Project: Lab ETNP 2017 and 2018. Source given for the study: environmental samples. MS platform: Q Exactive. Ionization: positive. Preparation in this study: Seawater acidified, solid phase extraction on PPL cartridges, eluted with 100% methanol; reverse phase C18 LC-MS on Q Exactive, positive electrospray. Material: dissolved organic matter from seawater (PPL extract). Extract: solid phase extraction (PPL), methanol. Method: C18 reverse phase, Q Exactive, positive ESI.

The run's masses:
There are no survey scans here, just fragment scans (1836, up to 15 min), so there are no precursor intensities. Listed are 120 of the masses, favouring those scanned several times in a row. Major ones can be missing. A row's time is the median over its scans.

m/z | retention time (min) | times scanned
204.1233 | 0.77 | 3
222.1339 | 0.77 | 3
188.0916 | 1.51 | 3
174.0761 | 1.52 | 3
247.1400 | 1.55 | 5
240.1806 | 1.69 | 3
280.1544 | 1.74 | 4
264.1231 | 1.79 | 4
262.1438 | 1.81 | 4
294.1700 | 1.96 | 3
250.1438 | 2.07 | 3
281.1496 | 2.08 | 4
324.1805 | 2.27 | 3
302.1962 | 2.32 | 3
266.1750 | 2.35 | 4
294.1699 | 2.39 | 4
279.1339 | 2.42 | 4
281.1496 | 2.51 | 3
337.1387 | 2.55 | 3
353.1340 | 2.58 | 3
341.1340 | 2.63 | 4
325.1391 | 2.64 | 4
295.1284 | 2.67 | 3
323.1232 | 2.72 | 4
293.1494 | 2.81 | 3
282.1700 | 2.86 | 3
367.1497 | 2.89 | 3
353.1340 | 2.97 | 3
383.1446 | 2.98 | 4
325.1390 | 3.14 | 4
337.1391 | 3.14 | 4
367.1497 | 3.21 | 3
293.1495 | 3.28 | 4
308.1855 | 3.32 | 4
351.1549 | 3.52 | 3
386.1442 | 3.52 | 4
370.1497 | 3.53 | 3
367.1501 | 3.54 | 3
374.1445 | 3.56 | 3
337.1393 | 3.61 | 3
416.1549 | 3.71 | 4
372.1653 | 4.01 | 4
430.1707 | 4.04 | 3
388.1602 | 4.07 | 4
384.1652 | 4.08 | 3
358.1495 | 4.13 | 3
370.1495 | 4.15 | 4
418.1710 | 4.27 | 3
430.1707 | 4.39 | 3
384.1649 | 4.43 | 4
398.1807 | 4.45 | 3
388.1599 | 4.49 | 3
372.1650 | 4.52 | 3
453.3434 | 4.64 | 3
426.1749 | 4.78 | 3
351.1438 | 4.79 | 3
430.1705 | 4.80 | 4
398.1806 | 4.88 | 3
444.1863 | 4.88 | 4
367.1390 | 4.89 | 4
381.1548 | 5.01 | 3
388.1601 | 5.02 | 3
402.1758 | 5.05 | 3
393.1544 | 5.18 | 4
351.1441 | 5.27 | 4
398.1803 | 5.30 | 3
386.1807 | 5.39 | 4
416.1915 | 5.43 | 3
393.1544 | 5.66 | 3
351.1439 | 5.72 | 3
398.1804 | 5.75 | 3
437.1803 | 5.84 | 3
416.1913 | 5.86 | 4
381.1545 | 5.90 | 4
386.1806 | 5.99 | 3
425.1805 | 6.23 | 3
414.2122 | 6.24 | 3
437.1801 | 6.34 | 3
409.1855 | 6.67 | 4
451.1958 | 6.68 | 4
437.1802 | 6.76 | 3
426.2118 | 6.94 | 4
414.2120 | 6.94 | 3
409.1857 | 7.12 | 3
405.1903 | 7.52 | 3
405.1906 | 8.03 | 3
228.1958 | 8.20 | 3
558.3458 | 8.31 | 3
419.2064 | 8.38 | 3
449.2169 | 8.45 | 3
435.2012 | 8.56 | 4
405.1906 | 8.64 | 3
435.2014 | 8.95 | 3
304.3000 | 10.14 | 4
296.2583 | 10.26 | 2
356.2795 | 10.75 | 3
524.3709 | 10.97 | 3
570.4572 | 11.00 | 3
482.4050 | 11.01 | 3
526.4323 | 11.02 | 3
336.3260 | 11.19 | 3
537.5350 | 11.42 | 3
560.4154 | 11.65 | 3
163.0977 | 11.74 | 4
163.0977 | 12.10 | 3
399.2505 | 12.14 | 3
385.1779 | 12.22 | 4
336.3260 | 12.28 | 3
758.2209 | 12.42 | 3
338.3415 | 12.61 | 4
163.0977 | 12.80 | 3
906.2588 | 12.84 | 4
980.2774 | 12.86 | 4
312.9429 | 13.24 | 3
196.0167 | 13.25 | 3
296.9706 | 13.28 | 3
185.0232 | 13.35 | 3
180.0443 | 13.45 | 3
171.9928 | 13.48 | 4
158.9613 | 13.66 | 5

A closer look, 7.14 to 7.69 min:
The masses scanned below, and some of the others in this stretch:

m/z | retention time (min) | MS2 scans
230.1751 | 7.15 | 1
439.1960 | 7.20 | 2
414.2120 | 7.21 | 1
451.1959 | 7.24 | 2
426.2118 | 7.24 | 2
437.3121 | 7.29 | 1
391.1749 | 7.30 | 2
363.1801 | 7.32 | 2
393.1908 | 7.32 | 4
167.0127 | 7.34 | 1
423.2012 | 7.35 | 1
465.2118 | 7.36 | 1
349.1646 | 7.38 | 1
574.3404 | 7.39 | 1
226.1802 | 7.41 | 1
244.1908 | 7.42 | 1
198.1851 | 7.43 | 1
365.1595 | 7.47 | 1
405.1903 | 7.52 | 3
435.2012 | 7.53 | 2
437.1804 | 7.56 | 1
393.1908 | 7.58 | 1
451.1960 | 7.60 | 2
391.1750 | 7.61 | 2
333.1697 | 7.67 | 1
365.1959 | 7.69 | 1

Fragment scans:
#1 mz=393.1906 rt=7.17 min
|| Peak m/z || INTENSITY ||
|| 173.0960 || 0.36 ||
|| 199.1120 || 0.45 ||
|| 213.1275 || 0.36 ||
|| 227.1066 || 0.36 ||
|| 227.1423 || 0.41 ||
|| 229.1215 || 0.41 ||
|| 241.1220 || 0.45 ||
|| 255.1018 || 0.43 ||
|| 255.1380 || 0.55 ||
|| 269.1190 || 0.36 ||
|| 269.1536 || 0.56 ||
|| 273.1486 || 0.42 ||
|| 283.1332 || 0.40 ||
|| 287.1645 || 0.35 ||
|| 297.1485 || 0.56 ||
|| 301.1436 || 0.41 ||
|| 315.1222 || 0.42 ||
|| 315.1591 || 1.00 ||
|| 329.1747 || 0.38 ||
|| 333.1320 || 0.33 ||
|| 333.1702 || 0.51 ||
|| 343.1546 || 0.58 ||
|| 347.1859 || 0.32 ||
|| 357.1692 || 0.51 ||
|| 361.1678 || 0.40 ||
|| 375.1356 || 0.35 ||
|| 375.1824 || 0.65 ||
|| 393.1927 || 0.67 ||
Likely formula C21H28O7 ([M+H]+, ion C21H29O7+).
Fragment ions: 173.0960 C12H13O+; 199.1120 C14H15O+; 213.1275 C15H17O+; 227.1066 C15H15O2+; 227.1423 C16H19O+; 229.1215 C15H17O2+; 241.1220 C16H17O2+; 255.1380 C17H19O2+; 269.1536 C18H21O2+; 273.1486 C17H21O3+; 283.1332 C18H19O3+; 287.1645 C18H23O3+; 297.1485 C19H21O3+; 301.1436 C18H21O4+ (loss of C3H8O3); 315.1222 C18H19O5+; 315.1591 C19H23O4+ (loss of C2H6O3); 329.1747 C20H25O4+ (loss of CH2O2 + H2O); 333.1702 C19H25O5+ (loss of C2H4O2); 343.1546 C20H23O5+; 347.1859 C20H27O5+ (loss of CH2O2); 357.1692 C21H25O5+ (loss of 2 H2O); 393.1927 C21H29O7+ (precursor)

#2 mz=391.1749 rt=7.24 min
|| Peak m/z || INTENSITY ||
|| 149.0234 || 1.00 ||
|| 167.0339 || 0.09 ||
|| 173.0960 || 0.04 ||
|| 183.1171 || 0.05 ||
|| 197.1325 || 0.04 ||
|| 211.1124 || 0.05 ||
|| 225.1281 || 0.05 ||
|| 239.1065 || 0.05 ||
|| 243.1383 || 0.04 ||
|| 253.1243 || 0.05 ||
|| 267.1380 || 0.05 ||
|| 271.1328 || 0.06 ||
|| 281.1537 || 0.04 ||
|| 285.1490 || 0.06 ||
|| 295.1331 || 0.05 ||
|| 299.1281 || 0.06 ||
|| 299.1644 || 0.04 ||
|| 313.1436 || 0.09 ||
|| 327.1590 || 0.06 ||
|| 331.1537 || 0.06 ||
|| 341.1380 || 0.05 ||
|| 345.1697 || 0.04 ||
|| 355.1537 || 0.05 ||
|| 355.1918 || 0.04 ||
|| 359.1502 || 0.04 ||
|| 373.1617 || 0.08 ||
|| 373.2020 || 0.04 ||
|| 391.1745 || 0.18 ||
Ion formula C21H27O7+; adduct and structure open.
Fragment ions: 149.0234 C8H5O3+; 167.0339 C8H7O4+; 183.1171 C14H15+; 197.1325 C15H17+; 211.1124 C15H15O+; 225.1281 C16H17O+; 239.1065 C16H15O2+; 267.1380 C18H19O2+; 271.1328 C17H19O3+; 285.1490 C18H21O3+; 295.1331 C19H19O3+; 299.1281 C18H19O4+ (loss of C3H8O3); 299.1644 C19H23O3+ (loss of C2H4O4); 313.1436 C19H21O4+ (loss of C2H6O3); 327.1590 C20H23O4+ (loss of CH2O2 + H2O); 331.1537 C19H23O5+ (loss of C2H4O2); 341.1380 C20H21O5+; 345.1697 C20H25O5+ (loss of CH2O2); 355.1537 C21H23O5+ (loss of 2 H2O); 391.1745 C21H27O7+ (precursor)

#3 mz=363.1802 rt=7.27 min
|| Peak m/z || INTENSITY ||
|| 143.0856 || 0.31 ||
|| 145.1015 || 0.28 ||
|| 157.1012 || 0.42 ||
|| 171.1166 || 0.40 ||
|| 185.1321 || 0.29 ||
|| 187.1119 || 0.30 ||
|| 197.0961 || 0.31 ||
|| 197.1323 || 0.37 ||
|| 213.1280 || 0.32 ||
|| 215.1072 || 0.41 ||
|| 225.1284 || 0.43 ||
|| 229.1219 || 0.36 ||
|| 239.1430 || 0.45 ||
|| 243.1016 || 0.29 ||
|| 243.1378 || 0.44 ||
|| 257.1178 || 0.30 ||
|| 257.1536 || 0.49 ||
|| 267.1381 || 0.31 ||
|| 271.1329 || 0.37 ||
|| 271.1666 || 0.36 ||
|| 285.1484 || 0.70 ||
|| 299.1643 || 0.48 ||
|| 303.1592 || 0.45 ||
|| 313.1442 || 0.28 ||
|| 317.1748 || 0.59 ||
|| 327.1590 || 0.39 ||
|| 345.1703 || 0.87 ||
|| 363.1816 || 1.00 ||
Ion formula C20H27O6+; adduct and structure open.
Fragment ions: 143.0856 C11H11+; 145.1015 C11H13+; 157.1012 C12H13+; 171.1166 C13H15+; 185.1321 C14H17+; 187.1119 C13H15O+; 197.0961 C14H13O+; 197.1323 C15H17+; 213.1280 C15H17O+; 215.1072 C14H15O2+; 225.1284 C16H17O+; 229.1219 C15H17O2+; 239.1430 C17H19O+; 243.1016 C15H15O3+; 243.1378 C16H19O2+; 257.1178 C16H17O3+; 257.1536 C17H21O2+; 267.1381 C18H19O2+; 271.1329 C17H19O3+ (loss of C3H8O3); 285.1484 C18H21O3+ (loss of C2H6O3); 299.1643 C19H23O3+ (loss of CH2O2 + H2O); 303.1592 C18H23O4+ (loss of C2H4O2); 313.1442 C19H21O4+; 317.1748 C19H25O4+ (loss of CH2O2); 327.1590 C20H23O4+ (loss of 2 H2O); 345.1703 C20H25O5+ (loss of H2O); 363.1816 C20H27O6+ (precursor)

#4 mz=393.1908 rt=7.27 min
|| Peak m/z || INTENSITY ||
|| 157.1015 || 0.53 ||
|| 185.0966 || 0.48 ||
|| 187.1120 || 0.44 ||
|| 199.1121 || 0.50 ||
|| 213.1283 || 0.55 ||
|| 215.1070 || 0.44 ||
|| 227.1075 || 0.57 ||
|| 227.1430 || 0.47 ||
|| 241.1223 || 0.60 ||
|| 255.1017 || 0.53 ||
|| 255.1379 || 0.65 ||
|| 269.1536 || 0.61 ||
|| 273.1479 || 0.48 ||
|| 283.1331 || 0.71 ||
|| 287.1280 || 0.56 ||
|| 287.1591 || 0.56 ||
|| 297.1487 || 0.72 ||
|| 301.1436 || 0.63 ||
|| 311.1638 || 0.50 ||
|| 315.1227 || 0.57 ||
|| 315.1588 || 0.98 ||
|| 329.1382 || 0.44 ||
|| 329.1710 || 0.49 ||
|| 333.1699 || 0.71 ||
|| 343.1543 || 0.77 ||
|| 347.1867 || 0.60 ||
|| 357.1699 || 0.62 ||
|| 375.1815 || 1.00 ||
Likely formula C21H28O7 ([M+H]+, ion C21H29O7+).
Fragment ions: 157.1015 C12H13+; 185.0966 C13H13O+; 187.1120 C13H15O+; 199.1121 C14H15O+; 213.1283 C15H17O+; 215.1070 C14H15O2+; 227.1075 C15H15O2+; 227.1430 C16H19O+; 241.1223 C16H17O2+; 255.1379 C17H19O2+; 269.1536 C18H21O2+; 273.1479 C17H21O3+; 283.1331 C18H19O3+; 287.1280 C17H19O4+; 297.1487 C19H21O3+; 301.1436 C18H21O4+ (loss of C3H8O3); 311.1638 C20H23O3+; 315.1227 C18H19O5+; 315.1588 C19H23O4+ (loss of C2H6O3); 329.1382 C19H21O5+; 333.1699 C19H25O5+ (loss of C2H4O2); 343.1543 C20H23O5+; 357.1699 C21H25O5+ (loss of 2 H2O); 375.1815 C21H27O6+ (loss of H2O)

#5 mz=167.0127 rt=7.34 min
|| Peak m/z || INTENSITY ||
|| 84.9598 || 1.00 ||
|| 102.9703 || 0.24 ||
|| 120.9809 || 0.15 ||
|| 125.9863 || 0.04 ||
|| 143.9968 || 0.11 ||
Likely inorganic or metal-containing ion.

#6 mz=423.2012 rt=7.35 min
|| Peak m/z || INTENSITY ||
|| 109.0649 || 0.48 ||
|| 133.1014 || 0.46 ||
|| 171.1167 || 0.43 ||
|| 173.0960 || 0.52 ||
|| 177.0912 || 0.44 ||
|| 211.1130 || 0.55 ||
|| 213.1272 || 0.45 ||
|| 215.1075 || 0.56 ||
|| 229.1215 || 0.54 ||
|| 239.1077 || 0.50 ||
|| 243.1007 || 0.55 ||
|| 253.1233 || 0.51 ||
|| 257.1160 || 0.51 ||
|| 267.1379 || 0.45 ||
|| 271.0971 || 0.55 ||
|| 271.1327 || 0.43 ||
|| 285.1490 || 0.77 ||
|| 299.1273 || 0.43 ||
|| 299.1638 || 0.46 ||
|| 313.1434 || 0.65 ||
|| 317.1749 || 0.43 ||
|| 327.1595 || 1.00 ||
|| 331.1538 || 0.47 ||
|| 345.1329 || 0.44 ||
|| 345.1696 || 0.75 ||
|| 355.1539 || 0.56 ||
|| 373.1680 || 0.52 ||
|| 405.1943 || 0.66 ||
Likely formula C22H30O8 ([M+H]+, ion C22H31O8+).
Fragment ions: 109.0649 C7H9O+; 133.1014 C10H13+; 171.1167 C13H15+; 173.0960 C12H13O+; 177.0912 C11H13O2+; 213.1272 C15H17O+; 215.1075 C14H15O2+; 229.1215 C15H17O2+; 271.1327 C17H19O3+; 285.1490 C18H21O3+; 299.1638 C19H23O3+; 313.1434 C19H21O4+; 317.1749 C19H25O4+; 327.1595 C20H23O4+; 331.1538 C19H23O5+ (loss of C3H8O3); 345.1329 C19H21O6+; 345.1696 C20H25O5+ (loss of C2H6O3); 355.1539 C21H23O5+

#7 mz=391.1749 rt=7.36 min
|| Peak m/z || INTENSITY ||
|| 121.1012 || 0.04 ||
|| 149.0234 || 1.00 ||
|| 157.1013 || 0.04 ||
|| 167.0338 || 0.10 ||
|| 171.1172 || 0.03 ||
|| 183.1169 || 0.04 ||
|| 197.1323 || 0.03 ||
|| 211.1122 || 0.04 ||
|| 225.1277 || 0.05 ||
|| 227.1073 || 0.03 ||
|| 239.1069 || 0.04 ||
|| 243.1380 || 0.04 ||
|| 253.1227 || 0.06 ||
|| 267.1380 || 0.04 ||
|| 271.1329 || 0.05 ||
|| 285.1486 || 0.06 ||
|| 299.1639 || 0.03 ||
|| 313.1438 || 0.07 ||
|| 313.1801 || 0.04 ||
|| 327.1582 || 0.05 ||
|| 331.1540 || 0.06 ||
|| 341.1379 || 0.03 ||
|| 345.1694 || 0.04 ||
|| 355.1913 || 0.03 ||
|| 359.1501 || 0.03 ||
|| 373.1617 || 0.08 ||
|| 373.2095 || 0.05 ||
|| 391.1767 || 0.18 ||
Ion formula C21H27O7+; adduct and structure open.
Fragment ions: 149.0234 C8H5O3+; 167.0338 C8H7O4+; 183.1169 C14H15+; 211.1122 C15H15O+; 225.1277 C16H17O+; 243.1380 C16H19O2+; 253.1227 C17H17O2+; 267.1380 C18H19O2+; 271.1329 C17H19O3+; 285.1486 C18H21O3+; 313.1438 C19H21O4+ (loss of C2H6O3); 327.1582 C20H23O4+ (loss of CH2O2 + H2O); 331.1540 C19H23O5+ (loss of C2H4O2); 391.1767 C21H27O7+ (precursor)

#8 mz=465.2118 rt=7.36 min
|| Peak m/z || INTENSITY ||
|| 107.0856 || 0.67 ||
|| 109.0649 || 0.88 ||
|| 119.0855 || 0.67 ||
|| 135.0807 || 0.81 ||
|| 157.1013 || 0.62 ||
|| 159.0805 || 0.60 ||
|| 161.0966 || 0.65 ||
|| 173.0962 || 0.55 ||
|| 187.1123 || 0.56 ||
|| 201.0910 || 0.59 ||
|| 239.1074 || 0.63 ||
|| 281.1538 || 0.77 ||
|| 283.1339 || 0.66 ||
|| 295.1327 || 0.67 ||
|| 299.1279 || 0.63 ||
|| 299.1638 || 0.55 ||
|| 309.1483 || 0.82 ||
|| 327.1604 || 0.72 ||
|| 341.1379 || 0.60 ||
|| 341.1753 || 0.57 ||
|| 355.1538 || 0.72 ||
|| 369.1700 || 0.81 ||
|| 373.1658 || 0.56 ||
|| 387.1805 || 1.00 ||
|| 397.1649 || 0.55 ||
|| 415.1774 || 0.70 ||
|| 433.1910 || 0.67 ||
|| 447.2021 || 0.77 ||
Ion formula probably C24H33O9+.
Fragment ions: 107.0856 C8H11+; 109.0649 C7H9O+; 119.0855 C9H11+; 135.0807 C9H11O+; 157.1013 C12H13+; 159.0805 C11H11O+; 161.0966 C11H13O+; 173.0962 C12H13O+; 187.1123 C13H15O+; 201.0910 C13H13O2+; 239.1074 C16H15O2+; 281.1538 C19H21O2+; 283.1339 C18H19O3+; 299.1279 C18H19O4+; 299.1638 C19H23O3+; 341.1753 C21H25O4+; 355.1538 C21H23O5+; 369.1700 C22H25O5+; 373.1658 C21H25O6+ (loss of C3H8O3); 387.1805 C22H27O6+ (loss of C2H6O3); 397.1649 C23H25O6+; 447.2021 C24H31O8+ (loss of H2O)
Structure candidates for C24H32O9 [M+H]+, most likely first: Renillafoulin A, CC(=O)OC1CCC(C)=CC2OC(=O)C(C)C2(O)C(OC(C)=O)C2C(C)(O)C(=O)C=CC12C 9%; C=C1C(O)CC(OC(C)=O)C2(C)C(OC(C)=O)CCC(C)=CC3OC(=O)C4(C)OC34C(O)C12 4%; none of these 87%

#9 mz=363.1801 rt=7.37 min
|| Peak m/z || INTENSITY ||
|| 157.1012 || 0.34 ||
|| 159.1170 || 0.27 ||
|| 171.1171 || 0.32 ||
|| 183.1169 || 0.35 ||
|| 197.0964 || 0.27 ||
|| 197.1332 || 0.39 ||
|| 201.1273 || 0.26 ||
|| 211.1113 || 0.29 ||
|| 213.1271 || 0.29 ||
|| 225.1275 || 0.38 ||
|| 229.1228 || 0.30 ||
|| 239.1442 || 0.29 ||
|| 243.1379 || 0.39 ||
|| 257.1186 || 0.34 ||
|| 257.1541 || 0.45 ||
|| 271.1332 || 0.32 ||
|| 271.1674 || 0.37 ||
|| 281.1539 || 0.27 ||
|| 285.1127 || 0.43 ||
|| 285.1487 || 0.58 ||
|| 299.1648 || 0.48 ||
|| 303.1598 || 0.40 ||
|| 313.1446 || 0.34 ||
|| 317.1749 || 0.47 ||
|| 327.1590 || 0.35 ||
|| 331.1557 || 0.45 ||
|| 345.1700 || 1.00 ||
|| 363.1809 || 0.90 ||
Likely formula C20H26O6 ([M+H]+, ion C20H27O6+).
Fragment ions: 157.1012 C12H13+; 159.1170 C12H15+; 171.1171 C13H15+; 183.1169 C14H15+; 197.0964 C14H13O+; 197.1332 C15H17+; 201.1273 C14H17O+; 211.1113 C15H15O+; 213.1271 C15H17O+; 225.1275 C16H17O+; 229.1228 C15H17O2+; 243.1379 C16H19O2+; 257.1541 C17H21O2+; 271.1332 C17H19O3+ (loss of C3H8O3); 281.1539 C19H21O2+; 285.1127 C17H17O4+; 285.1487 C18H21O3+ (loss of C2H6O3); 299.1648 C19H23O3+ (loss of CH2O2 + H2O); 303.1598 C18H23O4+ (loss of C2H4O2); 313.1446 C19H21O4+; 317.1749 C19H25O4+ (loss of CH2O2); 327.1590 C20H23O4+ (loss of 2 H2O); 345.1700 C20H25O5+ (loss of H2O); 363.1809 C20H27O6+ (precursor)

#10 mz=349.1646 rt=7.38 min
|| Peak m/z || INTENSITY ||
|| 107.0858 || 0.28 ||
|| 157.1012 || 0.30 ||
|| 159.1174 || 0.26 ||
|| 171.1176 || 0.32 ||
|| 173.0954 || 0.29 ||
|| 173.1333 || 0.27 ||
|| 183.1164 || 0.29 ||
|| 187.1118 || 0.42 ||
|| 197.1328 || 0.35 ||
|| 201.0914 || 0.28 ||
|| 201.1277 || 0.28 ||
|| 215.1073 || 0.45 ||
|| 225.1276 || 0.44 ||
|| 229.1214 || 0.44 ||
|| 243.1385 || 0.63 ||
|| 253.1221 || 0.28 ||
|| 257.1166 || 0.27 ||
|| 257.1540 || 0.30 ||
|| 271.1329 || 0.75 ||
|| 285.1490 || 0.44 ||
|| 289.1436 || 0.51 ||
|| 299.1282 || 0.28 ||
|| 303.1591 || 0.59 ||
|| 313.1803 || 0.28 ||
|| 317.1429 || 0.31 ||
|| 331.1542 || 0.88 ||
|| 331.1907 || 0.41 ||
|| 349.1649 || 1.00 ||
Ion formula C19H25O6+; adduct and structure open.
Fragment ions: 107.0858 C8H11+; 157.1012 C12H13+; 159.1174 C12H15+; 171.1176 C13H15+; 173.0954 C12H13O+; 173.1333 C13H17+; 183.1164 C14H15+; 187.1118 C13H15O+; 197.1328 C15H17+; 201.0914 C13H13O2+; 201.1277 C14H17O+; 215.1073 C14H15O2+; 225.1276 C16H17O+; 243.1385 C16H19O2+; 253.1221 C17H17O2+; 257.1166 C16H17O3+ (loss of C3H8O3); 257.1540 C17H21O2+ (loss of C2H4O4); 271.1329 C17H19O3+ (loss of C2H6O3); 285.1490 C18H21O3+ (loss of CH2O2 + H2O); 289.1436 C17H21O4+ (loss of C2H4O2); 299.1282 C18H19O4+; 303.1591 C18H23O4+ (loss of CH2O2); 331.1542 C19H23O5+ (loss of H2O); 349.1649 C19H25O6+ (precursor)

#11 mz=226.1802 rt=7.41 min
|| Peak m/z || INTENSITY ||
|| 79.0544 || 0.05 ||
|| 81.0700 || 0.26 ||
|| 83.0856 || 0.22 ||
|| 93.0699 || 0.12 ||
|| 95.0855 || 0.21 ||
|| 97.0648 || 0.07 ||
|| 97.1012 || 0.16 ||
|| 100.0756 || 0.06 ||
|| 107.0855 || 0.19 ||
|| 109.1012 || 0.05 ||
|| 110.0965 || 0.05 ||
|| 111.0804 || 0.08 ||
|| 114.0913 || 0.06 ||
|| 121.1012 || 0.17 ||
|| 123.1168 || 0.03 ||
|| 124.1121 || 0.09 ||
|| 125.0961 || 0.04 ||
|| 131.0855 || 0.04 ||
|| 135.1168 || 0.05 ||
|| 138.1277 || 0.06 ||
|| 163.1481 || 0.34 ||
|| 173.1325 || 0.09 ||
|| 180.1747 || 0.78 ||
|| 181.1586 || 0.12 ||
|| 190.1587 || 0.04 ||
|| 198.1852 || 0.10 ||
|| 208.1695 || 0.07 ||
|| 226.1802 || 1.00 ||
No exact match. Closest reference: Brassylic acid, O=C(O)CCCCCCCCCCCC(=O)O ([M+H-H2O]+ 227.1642), shifted by -0.9840 (+HN -O). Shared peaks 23, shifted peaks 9. Ion formula C13H24NO2+. Suggests O replaced by NH (such as acid to amide). Treat the relationship as a lead only.
Fragment ions: 79.0544 C6H7+; 81.0700 C6H9+; 83.0856 C6H11+; 93.0699 C7H9+; 95.0855 C7H11+; 97.0648 C6H9O+; 97.1012 C7H13+; 100.0756 C5H10NO+; 107.0855 C8H11+; 109.1012 C8H13+; 110.0965 C7H12N+; 111.0804 C7H11O+; 114.0913 C6H12NO+; 121.1012 C9H13+; 123.1168 C9H15+; 124.1121 C8H14N+; 125.0961 C8H13O+; 131.0855 C10H11+; 135.1168 C10H15+ (loss of C3H9NO2); 138.1277 C9H16N+ (loss of C4H8O2); 163.1481 C12H19+ (loss of CH5NO2); 173.1325 C13H17+ (loss of 2 H2O + NH3); 180.1747 C12H22N+ (loss of CH2O2); 181.1586 C12H21O+ (loss of CH3NO); 190.1587 C13H20N+ (loss of 2 H2O); 208.1695 C13H22NO+ (loss of H2O); 226.1802 C13H24NO2+ (precursor)

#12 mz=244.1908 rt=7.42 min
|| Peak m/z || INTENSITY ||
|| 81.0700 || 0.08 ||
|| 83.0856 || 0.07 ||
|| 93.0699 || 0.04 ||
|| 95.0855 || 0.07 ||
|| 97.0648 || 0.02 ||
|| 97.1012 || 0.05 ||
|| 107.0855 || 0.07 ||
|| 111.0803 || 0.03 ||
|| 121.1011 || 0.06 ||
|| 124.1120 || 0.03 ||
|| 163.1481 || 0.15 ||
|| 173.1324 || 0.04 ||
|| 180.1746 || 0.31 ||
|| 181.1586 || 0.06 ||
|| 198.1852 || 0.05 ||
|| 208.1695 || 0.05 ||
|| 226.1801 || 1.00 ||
Likely formula C13H25NO3 ([M+H]+, ion C13H26NO3+).
Fragment ions: 81.0700 C6H9+; 83.0856 C6H11+; 95.0855 C7H11+; 97.1012 C7H13+; 107.0855 C8H11+; 121.1011 C9H13+; 163.1481 C12H19+; 173.1324 C13H17+; 180.1746 C12H22N+ (loss of CH2O2 + H2O); 181.1586 C12H21O+ (loss of CH5NO2); 198.1852 C12H24NO+ (loss of CH2O2); 208.1695 C13H22NO+ (loss of 2 H2O); 226.1801 C13H24NO2+ (loss of H2O)
Structure candidates for C13H25NO3 [M+H]+, most likely first: 13-amino-13-oxotridecanoic acid, NC(=O)CCCCCCCCCCCC(=O)O (in silico) 21%; none of these 79%

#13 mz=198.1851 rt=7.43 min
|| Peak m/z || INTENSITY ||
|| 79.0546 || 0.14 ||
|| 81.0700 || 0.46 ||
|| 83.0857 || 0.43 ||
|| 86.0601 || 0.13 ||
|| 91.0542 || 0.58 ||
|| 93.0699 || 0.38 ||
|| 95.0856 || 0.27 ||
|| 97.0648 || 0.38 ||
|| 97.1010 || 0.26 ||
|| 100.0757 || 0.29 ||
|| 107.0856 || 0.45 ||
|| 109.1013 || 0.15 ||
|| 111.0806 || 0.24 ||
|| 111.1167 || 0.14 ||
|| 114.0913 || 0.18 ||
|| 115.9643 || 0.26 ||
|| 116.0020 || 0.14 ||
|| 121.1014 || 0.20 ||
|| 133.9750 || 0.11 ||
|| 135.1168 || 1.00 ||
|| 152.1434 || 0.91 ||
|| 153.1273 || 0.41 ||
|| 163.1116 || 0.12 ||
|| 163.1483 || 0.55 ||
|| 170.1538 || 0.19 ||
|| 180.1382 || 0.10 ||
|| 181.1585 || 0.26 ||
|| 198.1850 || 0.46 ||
Likely formula C12H23NO ([M+H]+, ion C12H24NO+).
Fragment ions: 79.0546 C6H7+; 81.0700 C6H9+; 83.0857 C6H11+; 86.0601 C4H8NO+; 91.0542 C7H7+; 93.0699 C7H9+; 95.0856 C7H11+; 97.0648 C6H9O+; 97.1010 C7H13+; 100.0757 C5H10NO+ (loss of C7H14); 107.0856 C8H11+; 109.1013 C8H13+ (loss of C4H11NO); 111.0806 C7H11O+ (loss of C5H13N); 111.1167 C8H15+ (loss of C4H9NO); 114.0913 C6H12NO+ (loss of C6H12); 121.1014 C9H13+; 135.1168 C10H15+; 152.1434 C10H18N+ (loss of C2H6O); 153.1273 C10H17O+ (loss of C2H7N); 163.1483 C12H19+ (loss of H2O + NH3); 170.1538 C10H20NO+ (loss of C2H4); 181.1585 C12H21O+ (loss of NH3); 198.1850 C12H24NO+ (precursor)

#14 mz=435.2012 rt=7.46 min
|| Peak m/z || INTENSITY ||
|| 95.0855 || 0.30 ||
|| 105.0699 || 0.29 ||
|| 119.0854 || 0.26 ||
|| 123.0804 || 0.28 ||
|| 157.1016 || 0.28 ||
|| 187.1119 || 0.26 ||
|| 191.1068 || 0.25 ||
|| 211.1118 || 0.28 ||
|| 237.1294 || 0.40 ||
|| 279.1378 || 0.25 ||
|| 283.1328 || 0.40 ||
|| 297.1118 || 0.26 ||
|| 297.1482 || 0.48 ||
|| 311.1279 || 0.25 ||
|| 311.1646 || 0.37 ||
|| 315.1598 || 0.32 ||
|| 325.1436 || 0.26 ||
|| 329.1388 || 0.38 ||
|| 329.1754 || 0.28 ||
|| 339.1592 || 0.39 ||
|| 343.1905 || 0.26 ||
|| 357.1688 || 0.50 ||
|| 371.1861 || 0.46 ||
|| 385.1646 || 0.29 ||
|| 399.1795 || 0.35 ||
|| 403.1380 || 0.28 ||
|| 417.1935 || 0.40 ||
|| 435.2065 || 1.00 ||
Likely formula C23H30O8 ([M+H]+, ion C23H31O8+).
Fragment ions: 95.0855 C7H11+; 105.0699 C8H9+; 119.0854 C9H11+; 123.0804 C8H11O+; 157.1016 C12H13+; 187.1119 C13H15O+; 191.1068 C12H15O2+; 211.1118 C15H15O+; 283.1328 C18H19O3+; 297.1482 C19H21O3+; 311.1646 C20H23O3+; 315.1598 C19H23O4+; 325.1436 C20H21O4+; 329.1388 C19H21O5+; 329.1754 C20H25O4+; 339.1592 C21H23O4+; 343.1905 C21H27O4+ (loss of C2H4O4); 357.1688 C21H25O5+ (loss of C2H6O3); 371.1861 C22H27O5+ (loss of CH2O2 + H2O); 385.1646 C22H25O6+; 399.1795 C23H27O6+ (loss of 2 H2O); 435.2065 C23H31O8+ (precursor)

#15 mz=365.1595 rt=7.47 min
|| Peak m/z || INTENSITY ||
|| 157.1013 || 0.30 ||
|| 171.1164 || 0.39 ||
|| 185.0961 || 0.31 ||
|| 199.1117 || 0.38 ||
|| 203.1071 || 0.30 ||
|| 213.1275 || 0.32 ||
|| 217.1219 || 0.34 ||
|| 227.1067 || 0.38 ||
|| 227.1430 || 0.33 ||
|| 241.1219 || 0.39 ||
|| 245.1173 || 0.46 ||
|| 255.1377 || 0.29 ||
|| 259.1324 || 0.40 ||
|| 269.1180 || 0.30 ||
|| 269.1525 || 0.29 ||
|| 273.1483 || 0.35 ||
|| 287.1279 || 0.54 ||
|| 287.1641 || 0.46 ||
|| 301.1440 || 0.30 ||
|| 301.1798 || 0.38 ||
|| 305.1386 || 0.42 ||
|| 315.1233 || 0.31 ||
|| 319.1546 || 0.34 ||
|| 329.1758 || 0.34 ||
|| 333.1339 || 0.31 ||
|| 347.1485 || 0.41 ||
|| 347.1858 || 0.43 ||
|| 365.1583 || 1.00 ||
Likely formula C19H24O7 ([M+H]+, ion C19H25O7+).
Fragment ions: 157.1013 C12H13+; 171.1164 C13H15+; 185.0961 C13H13O+; 199.1117 C14H15O+; 203.1071 C13H15O2+; 213.1275 C15H17O+; 217.1219 C14H17O2+; 227.1067 C15H15O2+; 227.1430 C16H19O+; 241.1219 C16H17O2+; 245.1173 C15H17O3+; 255.1377 C17H19O2+; 259.1324 C16H19O3+; 269.1180 C17H17O3+; 273.1483 C17H21O3+ (loss of C2H4O4); 287.1279 C17H19O4+ (loss of C2H6O3); 287.1641 C18H23O3+ (loss of CH2O4); 301.1440 C18H21O4+ (loss of CH2O2 + H2O); 305.1386 C17H21O5+ (loss of C2H4O2); 315.1233 C18H19O5+; 319.1546 C18H23O5+ (loss of CH2O2); 333.1339 C18H21O6+ (loss of CH4O); 347.1485 C19H23O6+ (loss of H2O); 365.1583 C19H25O7+ (precursor)

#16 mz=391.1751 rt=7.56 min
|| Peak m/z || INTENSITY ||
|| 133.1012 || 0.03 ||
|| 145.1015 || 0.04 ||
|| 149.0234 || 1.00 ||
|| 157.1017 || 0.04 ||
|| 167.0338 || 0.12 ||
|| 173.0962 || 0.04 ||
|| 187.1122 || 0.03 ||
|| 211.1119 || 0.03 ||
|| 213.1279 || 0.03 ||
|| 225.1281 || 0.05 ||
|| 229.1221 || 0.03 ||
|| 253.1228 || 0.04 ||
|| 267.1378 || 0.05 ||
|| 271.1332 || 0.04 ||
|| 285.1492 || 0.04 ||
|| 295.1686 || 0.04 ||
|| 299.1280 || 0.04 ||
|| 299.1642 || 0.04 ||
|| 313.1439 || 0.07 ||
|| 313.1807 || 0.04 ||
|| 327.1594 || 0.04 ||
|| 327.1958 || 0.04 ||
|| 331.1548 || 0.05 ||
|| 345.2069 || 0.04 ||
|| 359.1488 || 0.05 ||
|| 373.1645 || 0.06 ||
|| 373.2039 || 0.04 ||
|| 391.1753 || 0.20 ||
Ion formula C21H27O7+; adduct and structure open.
Fragment ions: 149.0234 C8H5O3+; 167.0338 C8H7O4+; 225.1281 C16H17O+; 267.1378 C18H19O2+; 271.1332 C17H19O3+; 313.1439 C19H21O4+ (loss of C2H6O3); 313.1807 C20H25O3+ (loss of CH2O4); 331.1548 C19H23O5+ (loss of C2H4O2); 359.1488 C20H23O6+ (loss of CH4O); 373.1645 C21H25O6+ (loss of H2O); 391.1753 C21H27O7+ (precursor)

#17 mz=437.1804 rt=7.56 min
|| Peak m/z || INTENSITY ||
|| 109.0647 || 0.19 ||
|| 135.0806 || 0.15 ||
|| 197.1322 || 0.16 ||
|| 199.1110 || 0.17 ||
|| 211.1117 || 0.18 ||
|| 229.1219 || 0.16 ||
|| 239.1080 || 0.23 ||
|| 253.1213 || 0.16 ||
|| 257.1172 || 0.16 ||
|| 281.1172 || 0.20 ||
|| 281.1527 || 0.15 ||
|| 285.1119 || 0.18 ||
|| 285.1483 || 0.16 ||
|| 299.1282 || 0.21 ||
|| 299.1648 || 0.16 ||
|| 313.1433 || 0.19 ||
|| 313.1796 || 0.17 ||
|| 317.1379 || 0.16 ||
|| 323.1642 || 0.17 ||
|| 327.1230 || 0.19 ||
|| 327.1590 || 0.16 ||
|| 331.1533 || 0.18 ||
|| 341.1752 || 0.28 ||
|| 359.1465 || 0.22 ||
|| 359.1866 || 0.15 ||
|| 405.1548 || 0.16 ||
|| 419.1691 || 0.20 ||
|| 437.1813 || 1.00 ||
Likely formula C22H28O9 ([M+H]+, ion C22H29O9+).
Fragment ions: 109.0647 C7H9O+; 135.0806 C9H11O+; 197.1322 C15H17+; 199.1110 C14H15O+; 211.1117 C15H15O+; 229.1219 C15H17O2+; 257.1172 C16H17O3+; 281.1527 C19H21O2+; 285.1119 C17H17O4+; 285.1483 C18H21O3+; 299.1282 C18H19O4+; 299.1648 C19H23O3+; 313.1433 C19H21O4+; 313.1796 C20H25O3+; 317.1379 C18H21O5+; 323.1642 C21H23O3+; 327.1230 C19H19O5+; 327.1590 C20H23O4+; 331.1533 C19H23O5+; 341.1752 C21H25O4+ (loss of CH4O5); 359.1866 C21H27O5+ (loss of CH2O4); 405.1548 C21H25O8+ (loss of CH4O); 419.1691 C22H27O8+ (loss of H2O); 437.1813 C22H29O9+ (precursor)

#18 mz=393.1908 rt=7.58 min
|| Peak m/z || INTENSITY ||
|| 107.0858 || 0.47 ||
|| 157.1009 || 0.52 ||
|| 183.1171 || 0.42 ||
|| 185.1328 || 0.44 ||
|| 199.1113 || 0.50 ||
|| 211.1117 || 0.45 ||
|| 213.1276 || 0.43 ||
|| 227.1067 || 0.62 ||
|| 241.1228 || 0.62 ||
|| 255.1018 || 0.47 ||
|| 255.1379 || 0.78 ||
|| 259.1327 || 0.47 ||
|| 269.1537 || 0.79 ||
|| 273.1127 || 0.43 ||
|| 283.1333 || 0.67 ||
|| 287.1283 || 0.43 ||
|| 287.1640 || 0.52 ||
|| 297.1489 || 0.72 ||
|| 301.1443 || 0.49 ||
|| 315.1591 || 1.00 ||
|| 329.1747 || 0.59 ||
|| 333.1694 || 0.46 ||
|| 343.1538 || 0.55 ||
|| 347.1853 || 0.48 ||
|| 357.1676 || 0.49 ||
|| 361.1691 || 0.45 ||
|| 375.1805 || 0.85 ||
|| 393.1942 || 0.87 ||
Likely formula C21H28O7 ([M+H]+, ion C21H29O7+).
Fragment ions: 107.0858 C8H11+; 157.1009 C12H13+; 183.1171 C14H15+; 185.1328 C14H17+; 199.1113 C14H15O+; 211.1117 C15H15O+; 213.1276 C15H17O+; 227.1067 C15H15O2+; 241.1228 C16H17O2+; 255.1379 C17H19O2+; 259.1327 C16H19O3+; 269.1537 C18H21O2+; 273.1127 C16H17O4+; 283.1333 C18H19O3+; 287.1283 C17H19O4+; 287.1640 C18H23O3+; 297.1489 C19H21O3+; 301.1443 C18H21O4+ (loss of C3H8O3); 315.1591 C19H23O4+ (loss of C2H6O3); 329.1747 C20H25O4+ (loss of CH2O2 + H2O); 333.1694 C19H25O5+ (loss of C2H4O2); 343.1538 C20H23O5+; 347.1853 C20H27O5+ (loss of CH2O2); 375.1805 C21H27O6+ (loss of H2O); 393.1942 C21H29O7+ (precursor)

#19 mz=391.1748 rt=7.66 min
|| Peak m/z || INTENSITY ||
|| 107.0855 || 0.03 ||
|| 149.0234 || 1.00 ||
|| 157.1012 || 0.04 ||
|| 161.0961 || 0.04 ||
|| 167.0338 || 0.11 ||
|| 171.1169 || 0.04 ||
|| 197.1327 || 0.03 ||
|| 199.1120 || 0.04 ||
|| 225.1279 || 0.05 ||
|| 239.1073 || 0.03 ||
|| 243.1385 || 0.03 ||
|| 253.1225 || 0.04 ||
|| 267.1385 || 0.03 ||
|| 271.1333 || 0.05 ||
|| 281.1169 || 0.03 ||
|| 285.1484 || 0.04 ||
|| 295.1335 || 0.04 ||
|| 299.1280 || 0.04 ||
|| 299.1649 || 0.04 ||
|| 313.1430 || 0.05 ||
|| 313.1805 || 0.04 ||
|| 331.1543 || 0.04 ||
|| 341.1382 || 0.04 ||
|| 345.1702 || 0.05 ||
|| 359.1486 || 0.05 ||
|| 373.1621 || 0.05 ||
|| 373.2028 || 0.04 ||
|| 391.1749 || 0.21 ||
Ion formula C21H27O7+; adduct and structure open.
Fragment ions: 149.0234 C8H5O3+; 167.0338 C8H7O4+; 225.1279 C16H17O+; 271.1333 C17H19O3+; 285.1484 C18H21O3+; 295.1335 C19H19O3+; 299.1280 C18H19O4+ (loss of C3H8O3); 313.1430 C19H21O4+ (loss of C2H6O3); 313.1805 C20H25O3+ (loss of CH2O4); 331.1543 C19H23O5+ (loss of C2H4O2); 345.1702 C20H25O5+ (loss of CH2O2); 359.1486 C20H23O6+ (loss of CH4O); 391.1749 C21H27O7+ (precursor)

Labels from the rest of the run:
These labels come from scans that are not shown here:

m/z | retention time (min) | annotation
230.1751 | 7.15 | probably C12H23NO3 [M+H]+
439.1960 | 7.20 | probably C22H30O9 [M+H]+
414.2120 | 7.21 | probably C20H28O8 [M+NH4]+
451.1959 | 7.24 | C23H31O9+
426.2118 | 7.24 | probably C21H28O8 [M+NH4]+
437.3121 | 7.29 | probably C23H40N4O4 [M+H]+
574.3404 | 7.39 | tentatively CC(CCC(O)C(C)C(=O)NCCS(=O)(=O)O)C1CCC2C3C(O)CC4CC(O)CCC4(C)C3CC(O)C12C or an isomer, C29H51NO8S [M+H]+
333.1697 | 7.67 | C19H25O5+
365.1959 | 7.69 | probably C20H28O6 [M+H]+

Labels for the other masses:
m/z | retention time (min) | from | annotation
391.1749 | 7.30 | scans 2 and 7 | C21H27O7+
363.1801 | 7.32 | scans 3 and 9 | probably C20H26O6 [M+H]+
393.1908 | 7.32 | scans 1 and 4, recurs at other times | probably C21H28O7 [M+H]+ (perhaps background, or a peak's tail)
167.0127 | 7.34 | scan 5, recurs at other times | probably an inorganic or metal-containing ion (perhaps background, or a peak's tail)
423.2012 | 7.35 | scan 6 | probably C22H30O8 [M+H]+
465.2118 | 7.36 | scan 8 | tentatively C24H33O9+
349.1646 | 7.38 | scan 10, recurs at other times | C19H25O6+ (perhaps background, or a peak's tail)
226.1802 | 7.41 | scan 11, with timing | probably [M+H-H2O]+ of the molecule that gives 244.1908 (C13H25NO3)
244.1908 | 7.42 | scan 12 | probably C13H25NO3 [M+H]+
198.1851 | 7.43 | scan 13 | probably C12H23NO [M+H]+
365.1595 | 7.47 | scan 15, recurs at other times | probably C19H24O7 [M+H]+ (perhaps background, or a peak's tail)
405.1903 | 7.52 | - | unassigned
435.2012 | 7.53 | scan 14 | probably C23H30O8 [M+H]+
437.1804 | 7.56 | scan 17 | probably C22H28O9 [M+H]+
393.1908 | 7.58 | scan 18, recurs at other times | probably C21H28O7 [M+H]+ (perhaps background, or a peak's tail)
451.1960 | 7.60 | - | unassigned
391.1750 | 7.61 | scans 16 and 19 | C21H27O7+

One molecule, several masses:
- At 7.42 min, 2 masses probably come from one molecule, C13H25NO3: 244.1908 [M+H]+ and 226.1802 [M+H-H2O]+.